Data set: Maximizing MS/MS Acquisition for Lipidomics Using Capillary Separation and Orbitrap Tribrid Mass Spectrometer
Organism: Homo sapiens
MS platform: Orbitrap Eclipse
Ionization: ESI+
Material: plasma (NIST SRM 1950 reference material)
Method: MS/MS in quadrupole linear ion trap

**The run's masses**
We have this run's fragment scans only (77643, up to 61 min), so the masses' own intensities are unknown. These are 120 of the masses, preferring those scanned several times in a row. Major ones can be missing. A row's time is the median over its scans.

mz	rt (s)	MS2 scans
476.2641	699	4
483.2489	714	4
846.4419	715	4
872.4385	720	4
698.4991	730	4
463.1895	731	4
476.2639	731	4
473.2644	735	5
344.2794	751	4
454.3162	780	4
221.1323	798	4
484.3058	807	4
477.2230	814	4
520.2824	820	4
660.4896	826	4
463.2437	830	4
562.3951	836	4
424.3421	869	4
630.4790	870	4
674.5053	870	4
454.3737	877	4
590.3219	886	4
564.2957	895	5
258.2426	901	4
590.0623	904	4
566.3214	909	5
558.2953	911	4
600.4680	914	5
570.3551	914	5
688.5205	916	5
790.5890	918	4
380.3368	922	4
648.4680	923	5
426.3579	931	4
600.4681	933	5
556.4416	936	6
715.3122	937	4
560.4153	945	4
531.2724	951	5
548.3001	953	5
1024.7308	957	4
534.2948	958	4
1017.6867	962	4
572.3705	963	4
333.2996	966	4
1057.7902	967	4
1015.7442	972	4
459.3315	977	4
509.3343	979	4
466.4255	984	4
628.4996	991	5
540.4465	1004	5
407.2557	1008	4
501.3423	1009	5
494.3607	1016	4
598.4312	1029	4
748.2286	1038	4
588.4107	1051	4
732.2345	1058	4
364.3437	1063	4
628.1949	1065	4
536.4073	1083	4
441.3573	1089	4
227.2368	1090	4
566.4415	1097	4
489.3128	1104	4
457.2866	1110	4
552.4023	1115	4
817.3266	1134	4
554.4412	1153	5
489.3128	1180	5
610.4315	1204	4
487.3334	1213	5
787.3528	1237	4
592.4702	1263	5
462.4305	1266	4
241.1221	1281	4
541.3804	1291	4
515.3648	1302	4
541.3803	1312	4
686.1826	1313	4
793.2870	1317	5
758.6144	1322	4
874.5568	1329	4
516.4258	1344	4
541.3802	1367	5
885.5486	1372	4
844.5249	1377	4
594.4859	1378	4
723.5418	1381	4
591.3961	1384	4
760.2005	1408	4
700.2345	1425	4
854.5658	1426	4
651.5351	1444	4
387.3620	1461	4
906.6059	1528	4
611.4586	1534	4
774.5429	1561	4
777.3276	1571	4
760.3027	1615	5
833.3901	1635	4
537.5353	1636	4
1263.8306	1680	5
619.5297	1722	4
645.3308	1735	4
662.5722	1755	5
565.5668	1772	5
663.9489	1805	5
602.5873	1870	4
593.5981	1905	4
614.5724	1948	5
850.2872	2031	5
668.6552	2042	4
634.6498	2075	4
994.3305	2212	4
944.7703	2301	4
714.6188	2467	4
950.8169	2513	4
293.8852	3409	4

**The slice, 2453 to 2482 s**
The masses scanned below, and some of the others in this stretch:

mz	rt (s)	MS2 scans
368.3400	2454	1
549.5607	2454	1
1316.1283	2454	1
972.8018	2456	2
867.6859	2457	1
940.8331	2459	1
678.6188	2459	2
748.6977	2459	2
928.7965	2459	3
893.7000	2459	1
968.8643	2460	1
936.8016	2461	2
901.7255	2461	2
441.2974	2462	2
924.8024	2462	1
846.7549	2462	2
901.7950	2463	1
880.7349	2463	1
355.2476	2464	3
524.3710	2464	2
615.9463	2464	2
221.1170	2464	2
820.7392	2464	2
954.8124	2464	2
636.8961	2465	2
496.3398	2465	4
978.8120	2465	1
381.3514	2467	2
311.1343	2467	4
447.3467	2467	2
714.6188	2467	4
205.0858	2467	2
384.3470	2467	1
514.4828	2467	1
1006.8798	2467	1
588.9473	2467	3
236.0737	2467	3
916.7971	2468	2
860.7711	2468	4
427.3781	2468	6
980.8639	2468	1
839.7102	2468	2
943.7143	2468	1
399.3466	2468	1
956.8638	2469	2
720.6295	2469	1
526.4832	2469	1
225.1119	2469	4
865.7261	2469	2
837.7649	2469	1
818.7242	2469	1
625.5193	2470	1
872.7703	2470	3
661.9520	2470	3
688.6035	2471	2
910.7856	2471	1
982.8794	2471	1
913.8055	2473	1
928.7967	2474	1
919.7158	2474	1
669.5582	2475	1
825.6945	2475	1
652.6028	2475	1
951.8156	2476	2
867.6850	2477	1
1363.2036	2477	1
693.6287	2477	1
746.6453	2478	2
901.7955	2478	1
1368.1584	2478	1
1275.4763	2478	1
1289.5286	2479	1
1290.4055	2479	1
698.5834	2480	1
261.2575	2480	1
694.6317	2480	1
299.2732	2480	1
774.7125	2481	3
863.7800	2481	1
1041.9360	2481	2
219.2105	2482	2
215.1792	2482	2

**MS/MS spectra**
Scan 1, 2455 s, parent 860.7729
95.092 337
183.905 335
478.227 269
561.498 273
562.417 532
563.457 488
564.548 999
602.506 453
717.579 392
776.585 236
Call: Ion formula probably C54H102NO6+. This scan alone may not settle the call. Some main peaks are unassigned, so the spectrum may be mixed.

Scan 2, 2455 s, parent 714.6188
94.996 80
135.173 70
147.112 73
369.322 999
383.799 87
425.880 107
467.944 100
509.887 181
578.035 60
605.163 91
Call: Composition C49H80NO2+; not identified further. This scan alone may not settle the call. Some main peaks are unassigned, so the spectrum may be mixed.

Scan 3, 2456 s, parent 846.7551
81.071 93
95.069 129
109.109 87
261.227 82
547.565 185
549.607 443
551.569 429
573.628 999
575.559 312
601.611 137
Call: Ion formula probably C53H100NO6+.

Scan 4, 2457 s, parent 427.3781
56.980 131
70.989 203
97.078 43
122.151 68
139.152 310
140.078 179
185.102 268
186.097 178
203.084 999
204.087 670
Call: Ion formula probably C26H51O4+. Some main peaks are unassigned, so the spectrum may be mixed.

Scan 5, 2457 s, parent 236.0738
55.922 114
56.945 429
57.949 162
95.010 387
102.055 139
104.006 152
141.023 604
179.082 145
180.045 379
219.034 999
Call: Likely formula C12H13NO2S ([M+H]+, ion C12H14NO2S+).

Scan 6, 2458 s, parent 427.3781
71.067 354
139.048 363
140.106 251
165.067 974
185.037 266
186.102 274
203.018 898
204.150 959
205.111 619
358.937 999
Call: Composition C26H51O4+; not identified further. This scan alone may not settle the call. Some main peaks are unassigned, so the spectrum may be mixed.

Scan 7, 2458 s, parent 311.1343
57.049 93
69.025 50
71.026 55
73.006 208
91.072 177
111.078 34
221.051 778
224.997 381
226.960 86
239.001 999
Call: Likely siloxane background ion. This scan alone may not settle the call. Estimated probability 0.93.

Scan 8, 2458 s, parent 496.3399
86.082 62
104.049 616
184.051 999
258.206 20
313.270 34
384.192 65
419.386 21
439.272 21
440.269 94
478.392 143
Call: Ion formula probably C24H51NO7P+. Estimated probability 0.55.

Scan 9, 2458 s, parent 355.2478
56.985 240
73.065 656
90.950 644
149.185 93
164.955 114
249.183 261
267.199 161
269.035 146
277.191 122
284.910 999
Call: Ion formula probably C20H35O5+. This ion alone may not settle the call. Some main peaks are unassigned, so the spectrum may be mixed.

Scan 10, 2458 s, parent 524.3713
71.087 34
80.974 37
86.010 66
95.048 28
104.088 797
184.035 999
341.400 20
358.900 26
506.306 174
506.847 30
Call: Ion formula probably C26H55NO7P+.

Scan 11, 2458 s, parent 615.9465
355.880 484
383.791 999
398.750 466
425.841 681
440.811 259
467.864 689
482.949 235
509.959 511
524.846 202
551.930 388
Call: Likely inorganic or metal-containing ion. Estimated probability 0.65.

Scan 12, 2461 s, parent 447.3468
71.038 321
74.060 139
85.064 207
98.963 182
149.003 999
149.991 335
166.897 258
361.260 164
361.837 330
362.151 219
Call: Ion formula probably C28H47O4+. Some main peaks are unassigned, so the spectrum may be mixed.

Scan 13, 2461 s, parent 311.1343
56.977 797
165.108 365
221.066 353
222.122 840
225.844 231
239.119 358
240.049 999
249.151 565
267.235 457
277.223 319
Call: Likely siloxane background ion. This scan alone may not settle the call. Estimated probability 0.93.

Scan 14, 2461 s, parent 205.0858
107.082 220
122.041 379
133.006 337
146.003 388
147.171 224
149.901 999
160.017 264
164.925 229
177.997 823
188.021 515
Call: Unknown.

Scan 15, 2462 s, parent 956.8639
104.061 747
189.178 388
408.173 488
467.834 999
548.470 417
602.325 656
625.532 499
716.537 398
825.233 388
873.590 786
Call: Ion formula probably C61H114NO6+. Some main peaks are unassigned, so the spectrum may be mixed.

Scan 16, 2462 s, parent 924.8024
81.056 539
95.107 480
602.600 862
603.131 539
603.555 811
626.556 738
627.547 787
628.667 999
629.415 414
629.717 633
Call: Ion formula probably C59H106NO6+.

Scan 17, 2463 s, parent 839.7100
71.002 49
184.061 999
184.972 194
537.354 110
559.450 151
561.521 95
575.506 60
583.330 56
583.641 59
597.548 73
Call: Ion formula probably C52H96NaO6+. This ion alone may not settle the call.

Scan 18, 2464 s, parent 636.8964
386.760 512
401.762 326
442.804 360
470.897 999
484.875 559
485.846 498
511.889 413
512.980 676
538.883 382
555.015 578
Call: Likely inorganic or metal-containing ion. Estimated probability 0.65.

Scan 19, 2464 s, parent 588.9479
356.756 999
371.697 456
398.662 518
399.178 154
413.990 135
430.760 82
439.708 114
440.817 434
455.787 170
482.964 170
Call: Likely inorganic or metal-containing ion. Estimated probability 0.65.

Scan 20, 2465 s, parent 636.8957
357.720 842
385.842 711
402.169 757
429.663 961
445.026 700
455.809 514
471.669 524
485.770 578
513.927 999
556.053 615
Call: Likely inorganic or metal-containing ion. Estimated probability 0.65.

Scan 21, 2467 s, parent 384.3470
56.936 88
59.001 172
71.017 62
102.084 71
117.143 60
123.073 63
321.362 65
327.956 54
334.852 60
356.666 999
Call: Ion formula probably C23H46NO3+. Some main peaks are unassigned, so the spectrum may be mixed.

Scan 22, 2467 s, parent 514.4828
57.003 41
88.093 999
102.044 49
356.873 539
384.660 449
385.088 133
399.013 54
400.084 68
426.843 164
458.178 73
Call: Ion formula probably C31H64NO4+. This scan alone may not settle the call. Some main peaks are unassigned, so the spectrum may be mixed.

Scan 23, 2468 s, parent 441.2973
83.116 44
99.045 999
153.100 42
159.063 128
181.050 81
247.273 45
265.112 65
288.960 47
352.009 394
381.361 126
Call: Peaks explained: 181.050 C9H9O4+, 159.063 C5H12NaO4+. Ion formula probably C26H42NaO4+.

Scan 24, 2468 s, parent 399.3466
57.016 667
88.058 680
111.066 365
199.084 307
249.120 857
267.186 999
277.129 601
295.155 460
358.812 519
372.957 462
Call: Unknown.

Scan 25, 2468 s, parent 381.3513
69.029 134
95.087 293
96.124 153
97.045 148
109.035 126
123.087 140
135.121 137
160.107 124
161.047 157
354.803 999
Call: Unassigned.

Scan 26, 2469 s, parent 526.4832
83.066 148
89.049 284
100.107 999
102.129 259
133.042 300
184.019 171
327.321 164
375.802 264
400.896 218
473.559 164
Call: Ion formula probably C32H64NO4+.

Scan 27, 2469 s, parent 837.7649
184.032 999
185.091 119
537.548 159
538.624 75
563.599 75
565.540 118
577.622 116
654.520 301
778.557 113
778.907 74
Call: Ion formula probably C51H101N2O6+. This ion alone may not settle the call.

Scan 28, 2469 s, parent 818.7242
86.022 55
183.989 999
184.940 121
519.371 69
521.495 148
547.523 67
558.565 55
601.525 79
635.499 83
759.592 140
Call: Ion formula probably C51H96NO6+.

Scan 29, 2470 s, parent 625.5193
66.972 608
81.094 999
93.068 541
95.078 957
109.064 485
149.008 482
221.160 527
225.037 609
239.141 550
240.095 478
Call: No annotation.

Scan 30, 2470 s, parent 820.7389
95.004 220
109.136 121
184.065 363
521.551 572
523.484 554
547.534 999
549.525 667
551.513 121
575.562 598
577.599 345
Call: Ion formula probably C51H98NO6+.

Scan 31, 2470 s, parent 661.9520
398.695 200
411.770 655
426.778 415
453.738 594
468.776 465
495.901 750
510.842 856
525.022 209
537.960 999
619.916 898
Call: Likely inorganic or metal-containing ion. Estimated probability 0.65.

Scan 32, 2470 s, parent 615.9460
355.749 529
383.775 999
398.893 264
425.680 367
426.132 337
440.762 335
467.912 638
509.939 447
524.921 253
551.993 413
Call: Likely inorganic or metal-containing ion. Estimated probability 0.65.

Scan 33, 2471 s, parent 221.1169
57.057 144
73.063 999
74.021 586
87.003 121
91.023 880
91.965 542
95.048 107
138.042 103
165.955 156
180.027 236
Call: Ion formula probably C13H17O3+. May be an in-source fragment. Some main peaks are unassigned, so the spectrum may be mixed.

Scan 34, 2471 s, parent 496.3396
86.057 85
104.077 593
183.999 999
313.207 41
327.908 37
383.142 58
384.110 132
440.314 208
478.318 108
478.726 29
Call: Ion formula probably C24H51NO7P+.

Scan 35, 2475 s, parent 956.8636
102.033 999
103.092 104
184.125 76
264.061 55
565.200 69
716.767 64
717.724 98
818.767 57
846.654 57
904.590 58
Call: Composition C61H114NO6+; not identified further. Estimated probability 0.95. Class: Glycerolipids.

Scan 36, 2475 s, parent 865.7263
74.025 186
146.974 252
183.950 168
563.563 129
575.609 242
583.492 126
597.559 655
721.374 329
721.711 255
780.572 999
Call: Composition C54H98NaO6+; not identified further. This ion alone may not settle the call.

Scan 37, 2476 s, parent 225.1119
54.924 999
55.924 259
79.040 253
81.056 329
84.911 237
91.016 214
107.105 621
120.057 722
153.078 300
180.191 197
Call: Composition C12H17O4+; not identified further. This scan alone may not settle the call. Some main peaks are unassigned, so the spectrum may be mixed.

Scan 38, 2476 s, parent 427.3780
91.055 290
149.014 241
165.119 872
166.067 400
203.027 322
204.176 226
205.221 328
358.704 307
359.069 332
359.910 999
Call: Composition C26H51O4+; not identified further. This scan alone may not settle the call. Some main peaks are unassigned, so the spectrum may be mixed.

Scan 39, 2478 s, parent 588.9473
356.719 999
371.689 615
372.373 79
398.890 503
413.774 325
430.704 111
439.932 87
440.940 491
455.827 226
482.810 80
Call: Likely inorganic or metal-containing ion. Estimated probability 0.65.

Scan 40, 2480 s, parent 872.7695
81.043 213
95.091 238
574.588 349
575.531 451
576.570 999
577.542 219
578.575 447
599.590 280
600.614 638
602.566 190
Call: Ion formula probably C55H102NO6+.

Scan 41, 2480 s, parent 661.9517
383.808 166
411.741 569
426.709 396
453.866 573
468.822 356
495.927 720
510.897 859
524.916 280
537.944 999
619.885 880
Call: Likely inorganic or metal-containing ion. Estimated probability 0.65.

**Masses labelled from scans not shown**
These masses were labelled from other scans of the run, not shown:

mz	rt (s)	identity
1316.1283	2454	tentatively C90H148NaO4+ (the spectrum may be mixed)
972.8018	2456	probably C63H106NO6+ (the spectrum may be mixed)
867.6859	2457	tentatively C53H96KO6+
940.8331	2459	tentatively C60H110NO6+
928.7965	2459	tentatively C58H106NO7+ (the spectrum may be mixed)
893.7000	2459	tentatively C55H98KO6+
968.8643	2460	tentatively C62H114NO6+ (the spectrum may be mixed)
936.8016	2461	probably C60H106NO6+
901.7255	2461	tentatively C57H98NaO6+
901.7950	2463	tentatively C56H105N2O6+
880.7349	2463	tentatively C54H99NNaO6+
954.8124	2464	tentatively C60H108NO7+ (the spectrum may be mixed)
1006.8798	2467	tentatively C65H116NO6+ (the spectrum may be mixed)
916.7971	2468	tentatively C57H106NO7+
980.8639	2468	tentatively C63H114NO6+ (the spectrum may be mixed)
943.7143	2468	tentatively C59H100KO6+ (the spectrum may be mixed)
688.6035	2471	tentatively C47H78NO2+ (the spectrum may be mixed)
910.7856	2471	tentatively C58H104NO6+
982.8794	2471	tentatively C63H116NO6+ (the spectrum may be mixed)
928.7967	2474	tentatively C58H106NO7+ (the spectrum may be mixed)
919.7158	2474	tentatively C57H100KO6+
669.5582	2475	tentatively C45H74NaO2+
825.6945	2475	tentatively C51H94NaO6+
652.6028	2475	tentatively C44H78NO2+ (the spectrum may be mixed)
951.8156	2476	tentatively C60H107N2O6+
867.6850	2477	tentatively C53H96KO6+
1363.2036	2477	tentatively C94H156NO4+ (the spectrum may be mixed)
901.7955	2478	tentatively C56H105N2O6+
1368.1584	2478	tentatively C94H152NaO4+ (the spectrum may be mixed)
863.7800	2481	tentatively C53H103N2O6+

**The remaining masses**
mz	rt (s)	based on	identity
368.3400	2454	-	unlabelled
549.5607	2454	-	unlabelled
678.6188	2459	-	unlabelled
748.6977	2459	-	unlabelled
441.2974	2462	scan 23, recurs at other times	tentatively C26H42NaO4+ (perhaps background, or a peak's tail)
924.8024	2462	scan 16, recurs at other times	tentatively C59H106NO6+ (perhaps background, or a peak's tail)
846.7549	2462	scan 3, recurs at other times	tentatively C53H100NO6+ (perhaps background, or a peak's tail)
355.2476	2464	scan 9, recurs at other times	tentatively C20H35O5+ (the spectrum may be mixed) (perhaps background, or a peak's tail)
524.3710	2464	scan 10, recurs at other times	tentatively C26H55NO7P+ (perhaps background, or a peak's tail)
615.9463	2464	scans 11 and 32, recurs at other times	probably an inorganic or metal-containing ion (perhaps background, or a peak's tail)
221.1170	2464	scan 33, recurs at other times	tentatively C13H17O3+ (the spectrum may be mixed) (perhaps background, or a peak's tail)
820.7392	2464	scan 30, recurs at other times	tentatively C51H98NO6+ (perhaps background, or a peak's tail)
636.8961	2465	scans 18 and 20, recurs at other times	probably an inorganic or metal-containing ion (perhaps background, or a peak's tail)
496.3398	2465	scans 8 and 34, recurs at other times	tentatively C24H51NO7P+ (perhaps background, or a peak's tail)
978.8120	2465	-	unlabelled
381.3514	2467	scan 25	unlabelled
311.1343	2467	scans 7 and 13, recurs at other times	probably a siloxane background ion (perhaps background, or a peak's tail)
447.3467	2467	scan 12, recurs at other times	tentatively C28H47O4+ (the spectrum may be mixed) (perhaps background, or a peak's tail)
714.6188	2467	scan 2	probably C49H80NO2+ (the spectrum may be mixed)
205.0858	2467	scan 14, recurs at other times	unlabelled (perhaps background, or a peak's tail)
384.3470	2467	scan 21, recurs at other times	tentatively C23H46NO3+ (the spectrum may be mixed) (perhaps background, or a peak's tail)
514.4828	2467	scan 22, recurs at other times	tentatively C31H64NO4+ (the spectrum may be mixed) (perhaps background, or a peak's tail)
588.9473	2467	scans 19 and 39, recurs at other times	probably an inorganic or metal-containing ion (perhaps background, or a peak's tail)
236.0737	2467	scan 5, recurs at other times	probably C12H13NO2S [M+H]+ (perhaps background, or a peak's tail)
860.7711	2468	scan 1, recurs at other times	tentatively C54H102NO6+ (the spectrum may be mixed) (perhaps background, or a peak's tail)
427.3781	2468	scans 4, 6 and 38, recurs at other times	tentatively C26H51O4+ (the spectrum may be mixed) (perhaps background, or a peak's tail)
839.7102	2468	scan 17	tentatively C52H96NaO6+
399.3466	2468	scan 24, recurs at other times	unlabelled (perhaps background, or a peak's tail)
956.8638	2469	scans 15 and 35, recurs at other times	tentatively C61H114NO6+ (the spectrum may be mixed) (perhaps background, or a peak's tail)
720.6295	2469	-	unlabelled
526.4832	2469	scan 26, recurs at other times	tentatively C32H64NO4+ (perhaps background, or a peak's tail)
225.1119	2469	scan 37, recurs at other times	probably C12H17O4+ (the spectrum may be mixed) (perhaps background, or a peak's tail)
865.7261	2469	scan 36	probably C54H98NaO6+
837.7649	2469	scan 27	tentatively C51H101N2O6+
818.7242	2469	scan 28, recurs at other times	tentatively C51H96NO6+ (perhaps background, or a peak's tail)
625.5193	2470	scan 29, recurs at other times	unlabelled (perhaps background, or a peak's tail)
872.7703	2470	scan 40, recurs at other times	tentatively C55H102NO6+ (perhaps background, or a peak's tail)
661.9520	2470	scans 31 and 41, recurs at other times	probably an inorganic or metal-containing ion (perhaps background, or a peak's tail)
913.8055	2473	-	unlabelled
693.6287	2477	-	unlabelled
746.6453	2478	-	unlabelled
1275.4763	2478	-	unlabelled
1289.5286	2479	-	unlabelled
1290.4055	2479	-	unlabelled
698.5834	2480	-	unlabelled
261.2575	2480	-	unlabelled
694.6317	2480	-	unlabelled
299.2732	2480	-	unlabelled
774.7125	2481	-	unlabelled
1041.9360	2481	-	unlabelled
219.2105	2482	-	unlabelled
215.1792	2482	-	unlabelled